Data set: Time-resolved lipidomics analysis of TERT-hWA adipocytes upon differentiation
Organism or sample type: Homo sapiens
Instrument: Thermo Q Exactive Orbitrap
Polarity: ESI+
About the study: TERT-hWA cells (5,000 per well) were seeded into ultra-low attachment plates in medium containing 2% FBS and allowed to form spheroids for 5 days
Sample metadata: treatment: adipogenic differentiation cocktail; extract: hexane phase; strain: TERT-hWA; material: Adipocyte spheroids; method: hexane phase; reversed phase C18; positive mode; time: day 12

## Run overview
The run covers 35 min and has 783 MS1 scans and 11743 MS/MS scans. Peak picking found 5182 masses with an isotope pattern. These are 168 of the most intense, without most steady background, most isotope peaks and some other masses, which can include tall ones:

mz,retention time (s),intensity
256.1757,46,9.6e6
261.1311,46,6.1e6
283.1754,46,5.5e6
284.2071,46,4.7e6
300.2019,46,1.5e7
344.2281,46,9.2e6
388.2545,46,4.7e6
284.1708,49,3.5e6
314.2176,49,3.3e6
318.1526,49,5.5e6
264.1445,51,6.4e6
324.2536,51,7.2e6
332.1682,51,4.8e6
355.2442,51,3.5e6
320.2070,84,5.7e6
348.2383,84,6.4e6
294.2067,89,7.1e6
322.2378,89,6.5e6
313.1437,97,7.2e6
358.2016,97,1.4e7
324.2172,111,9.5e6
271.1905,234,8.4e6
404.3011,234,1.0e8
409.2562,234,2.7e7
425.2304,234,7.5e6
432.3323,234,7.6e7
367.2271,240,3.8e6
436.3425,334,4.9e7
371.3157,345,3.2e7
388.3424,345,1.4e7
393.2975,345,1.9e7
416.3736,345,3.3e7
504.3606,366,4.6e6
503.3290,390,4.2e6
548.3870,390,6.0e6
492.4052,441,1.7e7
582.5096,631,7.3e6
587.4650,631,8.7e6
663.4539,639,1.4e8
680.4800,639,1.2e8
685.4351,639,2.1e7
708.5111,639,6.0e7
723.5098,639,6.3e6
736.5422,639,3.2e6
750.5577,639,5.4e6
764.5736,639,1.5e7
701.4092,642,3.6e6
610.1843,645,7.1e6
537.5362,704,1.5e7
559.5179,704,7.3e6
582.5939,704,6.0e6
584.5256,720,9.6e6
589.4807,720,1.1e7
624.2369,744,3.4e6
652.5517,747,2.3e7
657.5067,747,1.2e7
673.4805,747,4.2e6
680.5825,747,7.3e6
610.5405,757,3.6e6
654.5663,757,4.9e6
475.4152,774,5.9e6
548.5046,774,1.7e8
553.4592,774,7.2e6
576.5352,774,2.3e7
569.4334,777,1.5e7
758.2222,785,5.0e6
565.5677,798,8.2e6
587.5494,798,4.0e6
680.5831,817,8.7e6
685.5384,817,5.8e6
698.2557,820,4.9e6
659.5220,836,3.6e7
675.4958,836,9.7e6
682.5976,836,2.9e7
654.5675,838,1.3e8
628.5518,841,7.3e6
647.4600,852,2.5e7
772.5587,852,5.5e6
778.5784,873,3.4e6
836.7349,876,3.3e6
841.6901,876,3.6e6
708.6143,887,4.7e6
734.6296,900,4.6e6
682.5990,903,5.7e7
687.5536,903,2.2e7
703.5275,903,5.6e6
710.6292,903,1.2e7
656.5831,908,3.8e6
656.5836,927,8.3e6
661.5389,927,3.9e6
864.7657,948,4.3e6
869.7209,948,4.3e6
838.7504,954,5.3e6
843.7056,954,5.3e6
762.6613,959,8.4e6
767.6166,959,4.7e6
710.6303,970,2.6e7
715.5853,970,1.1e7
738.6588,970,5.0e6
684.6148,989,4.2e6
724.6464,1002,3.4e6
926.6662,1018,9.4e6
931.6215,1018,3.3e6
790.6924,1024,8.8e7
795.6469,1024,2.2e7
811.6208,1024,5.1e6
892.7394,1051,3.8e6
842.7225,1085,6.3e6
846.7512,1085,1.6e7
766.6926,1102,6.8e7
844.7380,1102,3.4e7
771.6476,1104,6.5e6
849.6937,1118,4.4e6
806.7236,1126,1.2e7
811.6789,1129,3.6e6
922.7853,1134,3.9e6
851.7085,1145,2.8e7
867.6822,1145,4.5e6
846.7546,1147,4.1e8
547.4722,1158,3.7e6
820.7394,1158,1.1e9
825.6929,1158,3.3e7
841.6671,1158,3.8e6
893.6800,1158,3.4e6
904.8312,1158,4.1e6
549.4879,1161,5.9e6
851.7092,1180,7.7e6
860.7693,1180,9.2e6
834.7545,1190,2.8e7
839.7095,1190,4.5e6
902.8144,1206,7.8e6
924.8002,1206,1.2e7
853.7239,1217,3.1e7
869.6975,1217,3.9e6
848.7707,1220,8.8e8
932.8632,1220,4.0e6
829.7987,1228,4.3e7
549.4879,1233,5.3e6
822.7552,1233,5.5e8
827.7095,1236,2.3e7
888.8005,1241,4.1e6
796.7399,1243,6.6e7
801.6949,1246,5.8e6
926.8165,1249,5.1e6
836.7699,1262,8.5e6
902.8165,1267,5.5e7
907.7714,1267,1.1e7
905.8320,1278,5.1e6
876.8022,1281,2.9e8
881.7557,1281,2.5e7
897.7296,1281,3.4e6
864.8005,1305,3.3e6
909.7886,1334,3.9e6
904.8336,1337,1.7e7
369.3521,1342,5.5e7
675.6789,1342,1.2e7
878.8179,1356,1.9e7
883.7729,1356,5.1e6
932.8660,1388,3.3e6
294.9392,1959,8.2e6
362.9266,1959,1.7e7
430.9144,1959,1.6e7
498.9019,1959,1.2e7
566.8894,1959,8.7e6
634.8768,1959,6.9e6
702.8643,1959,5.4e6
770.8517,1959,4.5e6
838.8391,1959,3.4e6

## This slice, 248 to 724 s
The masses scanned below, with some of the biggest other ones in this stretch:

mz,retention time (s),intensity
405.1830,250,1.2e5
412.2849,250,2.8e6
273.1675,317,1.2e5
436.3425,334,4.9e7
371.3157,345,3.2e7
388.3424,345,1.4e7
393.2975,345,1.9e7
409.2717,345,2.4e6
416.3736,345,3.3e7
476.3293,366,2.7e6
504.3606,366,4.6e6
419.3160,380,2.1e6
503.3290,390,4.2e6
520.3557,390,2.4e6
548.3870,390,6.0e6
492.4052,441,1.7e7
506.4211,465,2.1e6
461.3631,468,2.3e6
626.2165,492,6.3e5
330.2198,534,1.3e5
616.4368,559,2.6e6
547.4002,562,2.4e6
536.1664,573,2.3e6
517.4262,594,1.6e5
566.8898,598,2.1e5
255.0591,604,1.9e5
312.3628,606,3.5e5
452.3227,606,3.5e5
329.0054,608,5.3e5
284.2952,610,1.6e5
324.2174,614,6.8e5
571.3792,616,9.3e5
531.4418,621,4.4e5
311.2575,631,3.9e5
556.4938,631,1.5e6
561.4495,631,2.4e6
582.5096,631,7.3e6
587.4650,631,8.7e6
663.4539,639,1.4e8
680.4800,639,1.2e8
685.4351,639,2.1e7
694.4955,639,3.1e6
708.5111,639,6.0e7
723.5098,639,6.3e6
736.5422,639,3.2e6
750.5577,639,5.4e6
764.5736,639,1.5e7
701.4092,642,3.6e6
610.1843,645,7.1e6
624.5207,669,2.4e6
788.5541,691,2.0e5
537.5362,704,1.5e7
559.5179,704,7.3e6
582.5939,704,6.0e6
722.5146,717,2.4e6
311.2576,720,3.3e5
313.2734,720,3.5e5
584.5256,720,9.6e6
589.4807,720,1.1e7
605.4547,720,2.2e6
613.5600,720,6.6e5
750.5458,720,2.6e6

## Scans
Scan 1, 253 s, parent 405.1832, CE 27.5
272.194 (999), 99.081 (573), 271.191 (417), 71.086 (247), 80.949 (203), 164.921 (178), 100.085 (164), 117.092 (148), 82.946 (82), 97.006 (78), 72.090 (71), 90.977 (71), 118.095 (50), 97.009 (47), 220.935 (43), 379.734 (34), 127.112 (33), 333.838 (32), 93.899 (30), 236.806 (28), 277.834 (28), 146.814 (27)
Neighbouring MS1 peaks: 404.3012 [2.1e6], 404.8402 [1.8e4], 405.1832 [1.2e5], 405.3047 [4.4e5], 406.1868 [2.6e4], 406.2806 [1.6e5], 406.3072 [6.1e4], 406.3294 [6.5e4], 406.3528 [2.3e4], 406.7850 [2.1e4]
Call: Composition C24H30KO3+; not identified further. Another ion of the same compound would help confirm this. Much of the strong signal is not assigned to this ion. The spectrum may be mixed.

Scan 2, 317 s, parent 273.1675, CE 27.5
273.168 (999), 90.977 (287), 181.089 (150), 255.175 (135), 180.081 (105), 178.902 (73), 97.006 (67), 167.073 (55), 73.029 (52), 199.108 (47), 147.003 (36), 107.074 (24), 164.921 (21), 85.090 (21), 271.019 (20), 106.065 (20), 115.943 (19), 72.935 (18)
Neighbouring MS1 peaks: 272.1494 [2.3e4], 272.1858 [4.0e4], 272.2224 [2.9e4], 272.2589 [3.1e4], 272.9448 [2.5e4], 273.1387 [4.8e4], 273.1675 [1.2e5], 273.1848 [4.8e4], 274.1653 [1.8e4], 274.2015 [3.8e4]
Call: Composition C12H26NaO5+; not identified further. Another ion of the same compound would help confirm this. The spectrum may be mixed.

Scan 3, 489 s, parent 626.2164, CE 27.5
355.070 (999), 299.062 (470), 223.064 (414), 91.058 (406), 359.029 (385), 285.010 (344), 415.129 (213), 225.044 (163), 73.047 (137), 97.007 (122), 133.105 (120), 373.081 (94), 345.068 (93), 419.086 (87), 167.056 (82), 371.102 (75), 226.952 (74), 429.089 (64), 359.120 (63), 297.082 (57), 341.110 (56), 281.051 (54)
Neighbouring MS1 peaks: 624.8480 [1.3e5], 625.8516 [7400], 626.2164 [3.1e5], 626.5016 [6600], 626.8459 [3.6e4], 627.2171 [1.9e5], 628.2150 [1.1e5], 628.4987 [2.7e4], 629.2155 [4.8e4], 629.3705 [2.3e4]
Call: Reads as siloxane background ion. Confidence 0.95.

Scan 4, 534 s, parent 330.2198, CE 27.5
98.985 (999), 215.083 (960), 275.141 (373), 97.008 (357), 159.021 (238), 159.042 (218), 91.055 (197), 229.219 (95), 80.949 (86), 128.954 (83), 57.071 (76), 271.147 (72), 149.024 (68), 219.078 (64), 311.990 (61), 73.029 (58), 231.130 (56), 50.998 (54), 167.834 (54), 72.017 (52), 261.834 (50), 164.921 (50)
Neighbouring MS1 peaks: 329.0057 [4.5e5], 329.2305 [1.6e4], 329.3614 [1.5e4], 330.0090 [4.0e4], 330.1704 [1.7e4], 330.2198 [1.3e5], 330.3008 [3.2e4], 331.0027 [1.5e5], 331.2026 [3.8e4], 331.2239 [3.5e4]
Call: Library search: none. No formula scored well. Low-mass fragments fit 91.055 C7H7+, 73.029 C3H5O2+, 57.071 C4H9+. Often a marker: 91.055 (benzyl or tropylium); isomers are possible. The spectrum may be mixed.

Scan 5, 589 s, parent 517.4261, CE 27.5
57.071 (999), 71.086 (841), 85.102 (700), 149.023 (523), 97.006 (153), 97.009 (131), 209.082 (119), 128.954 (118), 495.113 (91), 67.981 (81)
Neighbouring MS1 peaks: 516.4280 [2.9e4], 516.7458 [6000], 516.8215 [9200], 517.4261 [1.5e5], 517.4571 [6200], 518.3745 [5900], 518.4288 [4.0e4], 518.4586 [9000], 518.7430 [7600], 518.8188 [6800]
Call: Ion formula probably C33H57O4+. Confidence 0.66.
Fragment ions: 57.071 C4H9+; 71.086 C5H11+; 85.102 C6H13+; 149.023 C8H5O3+; 209.082 C11H13O4+

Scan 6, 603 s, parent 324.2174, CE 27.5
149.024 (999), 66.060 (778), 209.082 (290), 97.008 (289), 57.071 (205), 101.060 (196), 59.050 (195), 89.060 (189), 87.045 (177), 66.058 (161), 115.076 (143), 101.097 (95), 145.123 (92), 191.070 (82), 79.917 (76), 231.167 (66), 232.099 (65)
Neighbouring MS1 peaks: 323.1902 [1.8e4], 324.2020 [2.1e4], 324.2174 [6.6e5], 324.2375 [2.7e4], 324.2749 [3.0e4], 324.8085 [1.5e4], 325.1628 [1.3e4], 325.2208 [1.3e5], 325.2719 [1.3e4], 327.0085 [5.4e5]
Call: Ion formula probably C18H30NO4+. Confidence 0.84. Likely class: Benzene and substituted derivatives.
Possible structures for C18H26O4 [M+NH4]+ (probability): 4-O-heptyl 1-O-propyl benzene-1,4-dicarboxylate, CCCCCCCOC(=O)c1ccc(C(=O)OCCC)cc1 (7%); CCCOC(=O)c1ccccc1C(=O)OC(C(C)C)C(C)C (4%); other (89%)
Fragment ions: 57.071 C4H9+; 59.050 C3H7O+; 87.045 C4H7O2+; 101.060 C5H9O2+; 101.097 C6H13O+; 115.076 C6H11O2+; 145.123 C8H17O2+; 149.024 C8H5O3+; 209.082 C11H13O4+

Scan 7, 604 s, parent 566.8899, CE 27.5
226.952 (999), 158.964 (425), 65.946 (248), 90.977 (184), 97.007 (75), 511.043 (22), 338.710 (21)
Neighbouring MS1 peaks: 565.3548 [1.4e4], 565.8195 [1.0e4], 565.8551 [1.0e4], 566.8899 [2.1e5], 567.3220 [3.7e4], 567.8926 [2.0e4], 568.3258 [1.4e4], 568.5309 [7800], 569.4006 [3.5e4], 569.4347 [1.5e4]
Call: Reads as salt cluster ion. Confidence 0.80.

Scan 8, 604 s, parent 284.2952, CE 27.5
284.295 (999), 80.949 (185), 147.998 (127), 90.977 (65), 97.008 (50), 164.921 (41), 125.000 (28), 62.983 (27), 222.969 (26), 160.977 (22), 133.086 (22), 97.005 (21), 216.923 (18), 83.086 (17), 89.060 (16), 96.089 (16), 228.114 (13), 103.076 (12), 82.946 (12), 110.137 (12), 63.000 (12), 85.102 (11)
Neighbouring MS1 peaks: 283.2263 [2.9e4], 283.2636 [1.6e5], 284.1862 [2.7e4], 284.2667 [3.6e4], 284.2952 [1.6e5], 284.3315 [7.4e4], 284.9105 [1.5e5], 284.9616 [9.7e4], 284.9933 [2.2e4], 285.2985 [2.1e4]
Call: Ion formula probably C18H38NO+. This spectrum alone may not be enough to confirm it. The spectrum may be mixed.

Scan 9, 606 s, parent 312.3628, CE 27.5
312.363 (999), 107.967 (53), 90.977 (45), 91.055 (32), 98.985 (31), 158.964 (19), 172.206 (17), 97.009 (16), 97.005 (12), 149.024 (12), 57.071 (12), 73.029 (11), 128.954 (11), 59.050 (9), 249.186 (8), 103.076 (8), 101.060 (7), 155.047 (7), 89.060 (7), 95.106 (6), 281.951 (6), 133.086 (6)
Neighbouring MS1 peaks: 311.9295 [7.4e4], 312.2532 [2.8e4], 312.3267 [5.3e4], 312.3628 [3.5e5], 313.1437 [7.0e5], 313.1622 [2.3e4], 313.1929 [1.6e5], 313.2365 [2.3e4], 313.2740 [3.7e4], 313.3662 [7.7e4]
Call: Ion formula probably C21H46N+. This spectrum alone may not be enough to confirm it.

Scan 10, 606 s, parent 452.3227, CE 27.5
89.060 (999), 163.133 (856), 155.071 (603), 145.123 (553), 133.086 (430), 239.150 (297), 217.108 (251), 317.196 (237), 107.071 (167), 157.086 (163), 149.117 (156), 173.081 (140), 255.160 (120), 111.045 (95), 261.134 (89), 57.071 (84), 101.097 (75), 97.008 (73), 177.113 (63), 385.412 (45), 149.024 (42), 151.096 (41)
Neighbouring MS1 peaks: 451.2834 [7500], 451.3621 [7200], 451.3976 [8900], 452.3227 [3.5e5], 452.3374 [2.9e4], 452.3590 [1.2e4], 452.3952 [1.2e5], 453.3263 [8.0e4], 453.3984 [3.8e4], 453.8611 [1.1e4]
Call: Likely Bis[2-(2-butoxyethoxy)ethyl] hexandioate, CCCCOCCOCCOC(=O)CCCCC(=O)OCCOCCOCCCC (C22H42O8, [M+NH4]+). Confidence 0.72.
Possible structures for C22H42O8 [M+NH4]+ (probability): Bis[2-(2-butoxyethoxy)ethyl] hexandioate, CCCCOCCOCCOC(=O)CCCCC(=O)OCCOCCOCCCC (72%); other (28%)
Fragment ions: 57.071 C4H9+; 89.060 C4H9O2+; 101.097 C6H13O+; 107.071 C4H11O3+; 111.045 C6H7O2+; 133.086 C6H13O3+; 145.123 C8H17O2+; 149.024 C8H5O3+; 149.117 C7H17O3+; 151.096 C6H15O4+; 155.071 C8H11O3+; 157.086 C8H13O3+; 163.133 C8H19O3+; 173.081 C8H13O4+; 177.113 C8H17O4+; 217.108 C10H17O5+; 239.150 C10H23O6+

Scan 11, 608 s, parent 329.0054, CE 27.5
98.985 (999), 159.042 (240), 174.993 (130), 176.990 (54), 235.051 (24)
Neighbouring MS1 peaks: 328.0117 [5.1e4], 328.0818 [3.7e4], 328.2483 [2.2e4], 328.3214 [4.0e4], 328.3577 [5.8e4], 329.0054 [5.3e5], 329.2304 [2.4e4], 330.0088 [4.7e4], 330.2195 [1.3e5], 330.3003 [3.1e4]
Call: Ion formula probably C9H19Cl3O4P+. The selected precursor is its M+2 isotope peak.

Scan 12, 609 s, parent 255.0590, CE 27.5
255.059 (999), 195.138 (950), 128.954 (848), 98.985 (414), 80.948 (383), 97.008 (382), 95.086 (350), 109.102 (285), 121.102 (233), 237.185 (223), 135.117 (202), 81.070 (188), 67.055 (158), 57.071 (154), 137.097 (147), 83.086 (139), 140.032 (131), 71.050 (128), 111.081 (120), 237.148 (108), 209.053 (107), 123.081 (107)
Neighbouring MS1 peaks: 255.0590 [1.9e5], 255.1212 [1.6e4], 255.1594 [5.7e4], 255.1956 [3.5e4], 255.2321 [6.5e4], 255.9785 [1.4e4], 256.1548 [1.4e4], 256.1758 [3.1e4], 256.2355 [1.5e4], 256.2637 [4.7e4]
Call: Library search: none. No formula scored well. Low-mass fragments fit 71.050 C4H7O+. The spectrum may be mixed.

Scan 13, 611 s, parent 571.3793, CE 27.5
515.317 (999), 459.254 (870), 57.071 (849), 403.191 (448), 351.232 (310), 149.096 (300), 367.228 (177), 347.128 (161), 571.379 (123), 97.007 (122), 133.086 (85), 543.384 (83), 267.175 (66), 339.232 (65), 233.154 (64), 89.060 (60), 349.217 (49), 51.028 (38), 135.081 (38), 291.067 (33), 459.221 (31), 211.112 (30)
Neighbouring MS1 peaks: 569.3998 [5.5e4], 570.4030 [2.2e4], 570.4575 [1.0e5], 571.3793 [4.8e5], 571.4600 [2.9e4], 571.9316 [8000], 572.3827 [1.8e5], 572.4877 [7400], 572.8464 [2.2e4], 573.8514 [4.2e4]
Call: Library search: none. Formula candidates: C38H51O4+, score 0.73. The first would be C38H50O4 as [M+H]+. If C38H51O4+: fragments: 543.384 C37H51O3+, 515.317 C34H43O4+, 459.254 C30H35O4+, 403.191 C26H27O4+, 367.228 C24H31O3+, 351.232 C24H31O2+, 349.217 C24H29O2+, 347.128 C22H19O4+, 339.232 C23H31O2+, 267.175 C19H23O+, 233.154 C15H21O2+, 149.096 C10H13O+, 57.071 C4H9+. Precursor loses C4H8 to 515.317.

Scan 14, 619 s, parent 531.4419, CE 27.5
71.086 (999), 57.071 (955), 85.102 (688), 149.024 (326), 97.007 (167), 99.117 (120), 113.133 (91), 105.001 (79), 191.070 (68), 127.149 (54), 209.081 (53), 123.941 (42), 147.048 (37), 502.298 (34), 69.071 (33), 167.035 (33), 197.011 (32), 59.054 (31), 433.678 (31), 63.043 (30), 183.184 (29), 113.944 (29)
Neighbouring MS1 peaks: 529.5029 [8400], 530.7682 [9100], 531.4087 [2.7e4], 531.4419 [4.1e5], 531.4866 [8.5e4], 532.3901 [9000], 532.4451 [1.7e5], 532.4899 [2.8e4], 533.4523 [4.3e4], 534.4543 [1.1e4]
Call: Ion formula probably C34H59O4+. Confidence 0.81. Likely class: Benzene and substituted derivatives.
Fragment ions: 57.071 C4H9+; 71.086 C5H11+; 85.102 C6H13+; 99.117 C7H15+; 113.133 C8H17+; 127.149 C9H19+; 149.024 C8H5O3+; 191.070 C11H11O3+; 209.081 C11H13O4+

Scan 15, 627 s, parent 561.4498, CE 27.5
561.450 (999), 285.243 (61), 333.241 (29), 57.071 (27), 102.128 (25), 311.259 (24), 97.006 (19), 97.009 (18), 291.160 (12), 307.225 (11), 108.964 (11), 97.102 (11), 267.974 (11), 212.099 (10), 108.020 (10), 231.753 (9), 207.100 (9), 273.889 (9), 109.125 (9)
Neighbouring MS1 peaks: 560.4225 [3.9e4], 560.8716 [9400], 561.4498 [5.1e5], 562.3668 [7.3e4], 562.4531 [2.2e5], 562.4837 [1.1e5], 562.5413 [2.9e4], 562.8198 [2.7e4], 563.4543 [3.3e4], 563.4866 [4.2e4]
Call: Ion formula probably C33H62NaO5+.
Fragment ions: 57.071 C4H9+; 97.102 C7H13+; 207.100 C10H16NaO3+; 285.243 C17H33O3+; 307.225 C17H32NaO3+; 311.259 C19H35O3+; 333.241 C19H34NaO3+; 561.450 C33H62NaO5+ precursor

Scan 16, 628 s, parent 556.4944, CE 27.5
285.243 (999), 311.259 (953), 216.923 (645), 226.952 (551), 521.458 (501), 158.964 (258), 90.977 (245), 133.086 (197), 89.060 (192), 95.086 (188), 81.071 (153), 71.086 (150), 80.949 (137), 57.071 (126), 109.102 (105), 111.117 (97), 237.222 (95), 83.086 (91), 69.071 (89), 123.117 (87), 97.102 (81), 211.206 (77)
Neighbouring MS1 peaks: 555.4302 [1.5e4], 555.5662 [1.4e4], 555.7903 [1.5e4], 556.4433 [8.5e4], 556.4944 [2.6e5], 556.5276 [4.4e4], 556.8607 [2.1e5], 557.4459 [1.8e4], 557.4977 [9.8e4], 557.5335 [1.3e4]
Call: Ion formula probably C33H66NO5+.
Fragment ions: 57.071 C4H9+; 69.071 C5H9+; 71.086 C5H11+; 81.071 C6H9+; 83.086 C6H11+; 95.086 C7H11+; 97.102 C7H13+; 109.102 C8H13+; 111.117 C8H15+; 123.117 C9H15+; 211.206 C14H27O+; 237.222 C16H29O+; 285.243 C17H33O3+; 311.259 C19H35O3+; 521.458 C33H61O4+ (H2O + NH3 lost)

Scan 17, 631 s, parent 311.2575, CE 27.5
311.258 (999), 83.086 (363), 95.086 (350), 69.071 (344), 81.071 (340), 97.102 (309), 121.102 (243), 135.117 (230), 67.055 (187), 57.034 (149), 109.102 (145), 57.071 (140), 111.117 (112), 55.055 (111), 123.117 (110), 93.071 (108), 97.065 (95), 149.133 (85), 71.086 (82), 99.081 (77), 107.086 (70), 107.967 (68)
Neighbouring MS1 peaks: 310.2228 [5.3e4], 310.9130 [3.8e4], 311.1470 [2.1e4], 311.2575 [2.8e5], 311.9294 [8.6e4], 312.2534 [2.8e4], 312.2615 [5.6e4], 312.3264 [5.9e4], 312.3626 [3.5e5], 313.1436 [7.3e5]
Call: Composition C19H35O3+; not identified further. Confidence 1.00. Likely class: Glycerolipids. Possibly formed in the source.
Fragment ions: 55.055 C4H7+; 57.034 C3H5O+; 57.071 C4H9+; 67.055 C5H7+; 69.071 C5H9+; 71.086 C5H11+; 81.071 C6H9+; 83.086 C6H11+; 93.071 C7H9+; 95.086 C7H11+; 97.065 C6H9O+; 97.102 C7H13+; 99.081 C6H11O+; 107.086 C8H11+; 109.102 C8H13+; 111.117 C8H15+; 121.102 C9H13+; 123.117 C9H15+; 135.117 C10H15+; 149.133 C11H17+; 311.258 C19H35O3+ precursor

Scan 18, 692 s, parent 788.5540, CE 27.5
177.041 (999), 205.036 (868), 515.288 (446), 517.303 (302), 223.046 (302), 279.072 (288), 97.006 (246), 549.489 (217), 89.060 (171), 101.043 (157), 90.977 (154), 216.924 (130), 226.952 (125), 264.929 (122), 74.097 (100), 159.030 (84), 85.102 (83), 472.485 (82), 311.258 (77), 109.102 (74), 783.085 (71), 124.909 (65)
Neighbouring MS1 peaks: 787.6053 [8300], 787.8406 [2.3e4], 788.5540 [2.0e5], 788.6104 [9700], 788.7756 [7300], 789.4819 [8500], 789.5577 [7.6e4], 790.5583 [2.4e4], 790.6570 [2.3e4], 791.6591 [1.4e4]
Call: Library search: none. No formula scored well. Low-mass fragments fit 109.102 C8H13+, 89.060 C4H9O2+, 85.102 C6H13+, 74.097 C4H12N+. Often a marker: 89.060 (polyethylene glycol unit); isomers are possible.

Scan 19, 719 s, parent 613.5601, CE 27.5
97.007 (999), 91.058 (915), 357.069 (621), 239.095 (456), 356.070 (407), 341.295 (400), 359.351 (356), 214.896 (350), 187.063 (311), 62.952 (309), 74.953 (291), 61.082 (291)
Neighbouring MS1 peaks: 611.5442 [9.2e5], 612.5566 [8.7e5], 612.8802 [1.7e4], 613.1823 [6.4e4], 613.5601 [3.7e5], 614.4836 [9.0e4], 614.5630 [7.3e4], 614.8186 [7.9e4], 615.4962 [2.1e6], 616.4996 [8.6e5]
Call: Composition C37H74NO5+; not identified further. The selected precursor is its M+1 isotope peak.

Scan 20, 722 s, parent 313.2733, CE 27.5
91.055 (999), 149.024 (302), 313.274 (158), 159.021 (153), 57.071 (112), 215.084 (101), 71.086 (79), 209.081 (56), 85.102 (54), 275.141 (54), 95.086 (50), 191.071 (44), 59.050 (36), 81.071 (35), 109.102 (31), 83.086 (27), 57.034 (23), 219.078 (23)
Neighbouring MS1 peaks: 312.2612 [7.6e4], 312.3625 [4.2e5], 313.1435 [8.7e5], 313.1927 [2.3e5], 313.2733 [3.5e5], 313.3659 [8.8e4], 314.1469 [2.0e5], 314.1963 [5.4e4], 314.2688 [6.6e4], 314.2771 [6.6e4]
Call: Composition C19H37O3+; not identified further. Possibly formed in the source. Confidence 1.00.
Fragment ions: 57.071 C4H9+; 71.086 C5H11+; 85.102 C6H13+; 91.055 C7H7+; 95.086 C7H11+; 313.274 C19H37O3+ precursor

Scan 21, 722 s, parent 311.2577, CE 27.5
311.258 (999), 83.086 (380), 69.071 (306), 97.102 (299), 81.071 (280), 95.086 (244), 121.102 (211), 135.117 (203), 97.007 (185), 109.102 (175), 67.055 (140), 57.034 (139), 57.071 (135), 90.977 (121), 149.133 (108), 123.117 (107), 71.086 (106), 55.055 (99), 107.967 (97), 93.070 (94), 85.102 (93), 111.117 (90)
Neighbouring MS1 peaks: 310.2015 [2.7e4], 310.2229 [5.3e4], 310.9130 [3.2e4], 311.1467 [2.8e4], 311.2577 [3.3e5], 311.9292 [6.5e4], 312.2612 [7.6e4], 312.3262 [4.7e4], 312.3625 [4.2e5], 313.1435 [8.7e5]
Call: Composition C19H35O3+; not identified further. Confidence 1.00. Likely class: Glycerolipids.
Fragment ions: 55.055 C4H7+; 57.034 C3H5O+; 57.071 C4H9+; 67.055 C5H7+; 69.071 C5H9+; 71.086 C5H11+; 81.071 C6H9+; 83.086 C6H11+; 85.102 C6H13+; 93.070 C7H9+; 95.086 C7H11+; 97.102 C7H13+; 109.102 C8H13+; 111.117 C8H15+; 121.102 C9H13+; 123.117 C9H15+; 135.117 C10H15+; 149.133 C11H17+; 311.258 C19H35O3+ precursor

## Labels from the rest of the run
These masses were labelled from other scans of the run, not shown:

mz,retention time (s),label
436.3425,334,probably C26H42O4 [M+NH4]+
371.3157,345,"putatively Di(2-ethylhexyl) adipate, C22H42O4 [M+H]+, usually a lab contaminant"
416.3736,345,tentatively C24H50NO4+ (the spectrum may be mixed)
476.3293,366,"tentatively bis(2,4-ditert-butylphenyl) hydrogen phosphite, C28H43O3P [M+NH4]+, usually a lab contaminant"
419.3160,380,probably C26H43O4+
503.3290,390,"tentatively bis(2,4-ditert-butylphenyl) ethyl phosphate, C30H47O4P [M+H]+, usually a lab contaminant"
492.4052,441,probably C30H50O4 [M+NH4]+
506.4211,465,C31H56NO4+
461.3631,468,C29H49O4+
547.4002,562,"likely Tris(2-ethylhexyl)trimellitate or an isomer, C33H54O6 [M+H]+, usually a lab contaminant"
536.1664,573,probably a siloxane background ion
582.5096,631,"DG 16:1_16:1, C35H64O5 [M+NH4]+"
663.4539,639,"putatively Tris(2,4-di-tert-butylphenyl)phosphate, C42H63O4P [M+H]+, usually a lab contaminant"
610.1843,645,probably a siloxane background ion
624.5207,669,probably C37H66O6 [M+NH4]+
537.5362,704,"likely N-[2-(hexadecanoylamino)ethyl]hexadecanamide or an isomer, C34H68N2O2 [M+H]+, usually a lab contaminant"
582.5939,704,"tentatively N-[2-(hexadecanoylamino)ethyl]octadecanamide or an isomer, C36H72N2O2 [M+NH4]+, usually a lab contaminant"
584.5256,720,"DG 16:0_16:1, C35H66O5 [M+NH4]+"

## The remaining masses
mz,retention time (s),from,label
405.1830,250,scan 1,probably C24H30KO3+ (the spectrum may be mixed)
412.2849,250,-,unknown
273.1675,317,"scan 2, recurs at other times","probably C12H26NaO5+ (the spectrum may be mixed) (perhaps background, or a peak's tail)"
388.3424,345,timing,"probably [M+NH4]+ of the molecule that gives 371.3157 (putatively Di(2-ethylhexyl) adipate), usually a lab contaminant"
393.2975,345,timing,"probably [M+Na]+ of the molecule that gives 371.3157 (putatively Di(2-ethylhexyl) adipate), usually a lab contaminant"
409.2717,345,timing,"probably [M+K]+ of the molecule that gives 371.3157 (putatively Di(2-ethylhexyl) adipate), usually a lab contaminant"
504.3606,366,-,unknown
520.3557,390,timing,"probably [M+NH4]+ of the molecule that gives 503.3290 (tentatively bis(2,4-ditert-butylphenyl) ethyl phosphate), usually a lab contaminant"
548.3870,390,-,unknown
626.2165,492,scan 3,probably a siloxane background ion
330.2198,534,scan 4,unknown
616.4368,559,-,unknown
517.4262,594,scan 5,tentatively C33H57O4+
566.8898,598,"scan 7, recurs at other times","probably a salt cluster ion (perhaps background, or a peak's tail)"
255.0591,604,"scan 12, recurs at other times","unknown (perhaps background, or a peak's tail)"
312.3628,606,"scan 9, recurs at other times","tentatively C21H46N+ (perhaps background, or a peak's tail)"
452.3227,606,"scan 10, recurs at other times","likely Bis[2-(2-butoxyethoxy)ethyl] hexandioate, C22H42O8 [M+NH4]+, usually a lab contaminant (perhaps background, or a peak's tail)"
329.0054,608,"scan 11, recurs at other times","perhaps an isotope peak of C9H19Cl3O4P+ (perhaps background, or a peak's tail)"
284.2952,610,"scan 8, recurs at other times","tentatively C18H38NO+ (the spectrum may be mixed) (perhaps background, or a peak's tail)"
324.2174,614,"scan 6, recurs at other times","tentatively C18H30NO4+ (perhaps background, or a peak's tail)"
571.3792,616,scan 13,unknown
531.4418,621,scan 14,tentatively C34H59O4+
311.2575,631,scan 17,C19H35O3+
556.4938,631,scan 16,tentatively C33H66NO5+
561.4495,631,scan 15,tentatively C33H62NaO5+
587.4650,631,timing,probably [M+Na]+ of the molecule that gives 582.5096 (DG 16:1_16:1)
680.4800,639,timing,"probably [M+NH4]+ of the molecule that gives 663.4539 (putatively Tris(2,4-di-tert-butylphenyl)phosphate), usually a lab contaminant"
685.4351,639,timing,"probably [M+Na]+ of the molecule that gives 663.4539 (putatively Tris(2,4-di-tert-butylphenyl)phosphate), usually a lab contaminant"
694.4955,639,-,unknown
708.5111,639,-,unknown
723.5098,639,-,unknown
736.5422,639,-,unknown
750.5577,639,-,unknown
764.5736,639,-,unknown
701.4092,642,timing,"probably [M+K]+ of the molecule that gives 663.4539 (putatively Tris(2,4-di-tert-butylphenyl)phosphate), usually a lab contaminant"
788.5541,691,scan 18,unknown
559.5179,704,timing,"probably [M+Na]+ of the molecule that gives 537.5362 (likely N-[2-(hexadecanoylamino)ethyl]hexadecanamide or an isomer), usually a lab contaminant"
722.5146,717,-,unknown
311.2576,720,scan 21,C19H35O3+
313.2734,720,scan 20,C19H37O3+
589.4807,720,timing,probably [M+Na]+ of the molecule that gives 584.5256 (DG 16:0_16:1)
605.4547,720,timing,probably [M+K]+ of the molecule that gives 584.5256 (DG 16:0_16:1)
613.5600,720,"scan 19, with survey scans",probably an isotope peak of 612.5567
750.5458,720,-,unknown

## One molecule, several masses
- At 345 s, 4 masses probably come from one molecule, putatively Di(2-ethylhexyl) adipate (C22H42O4), usually a lab contaminant: 371.3157 [M+H]+, 393.2975 [M+Na]+, 388.3424 [M+NH4]+ and 409.2717 [M+K]+.
- At 390 s, 2 masses probably come from one molecule, tentatively bis(2,4-ditert-butylphenyl) ethyl phosphate (C30H47O4P), usually a lab contaminant: 503.3290 [M+H]+ and 520.3557 [M+NH4]+.
- At 631 s, 2 masses probably come from one molecule, DG 16:1_16:1 (C35H64O5): 582.5096 [M+NH4]+ and 587.4650 [M+Na]+.
- At 639 s, 4 masses probably come from one molecule, putatively Tris(2,4-di-tert-butylphenyl)phosphate (C42H63O4P), usually a lab contaminant: 663.4539 [M+H]+, 685.4351 [M+Na]+, 680.4800 [M+NH4]+ and 701.4092 [M+K]+.
- At 704 s, 2 masses probably come from one molecule, likely N-[2-(hexadecanoylamino)ethyl]hexadecanamide or an isomer (C34H68N2O2), usually a lab contaminant: 537.5362 [M+H]+ and 559.5179 [M+Na]+.
- At 720 s, 3 masses probably come from one molecule, DG 16:0_16:1 (C35H66O5): 584.5256 [M+NH4]+, 589.4807 [M+Na]+ and 605.4547 [M+K]+.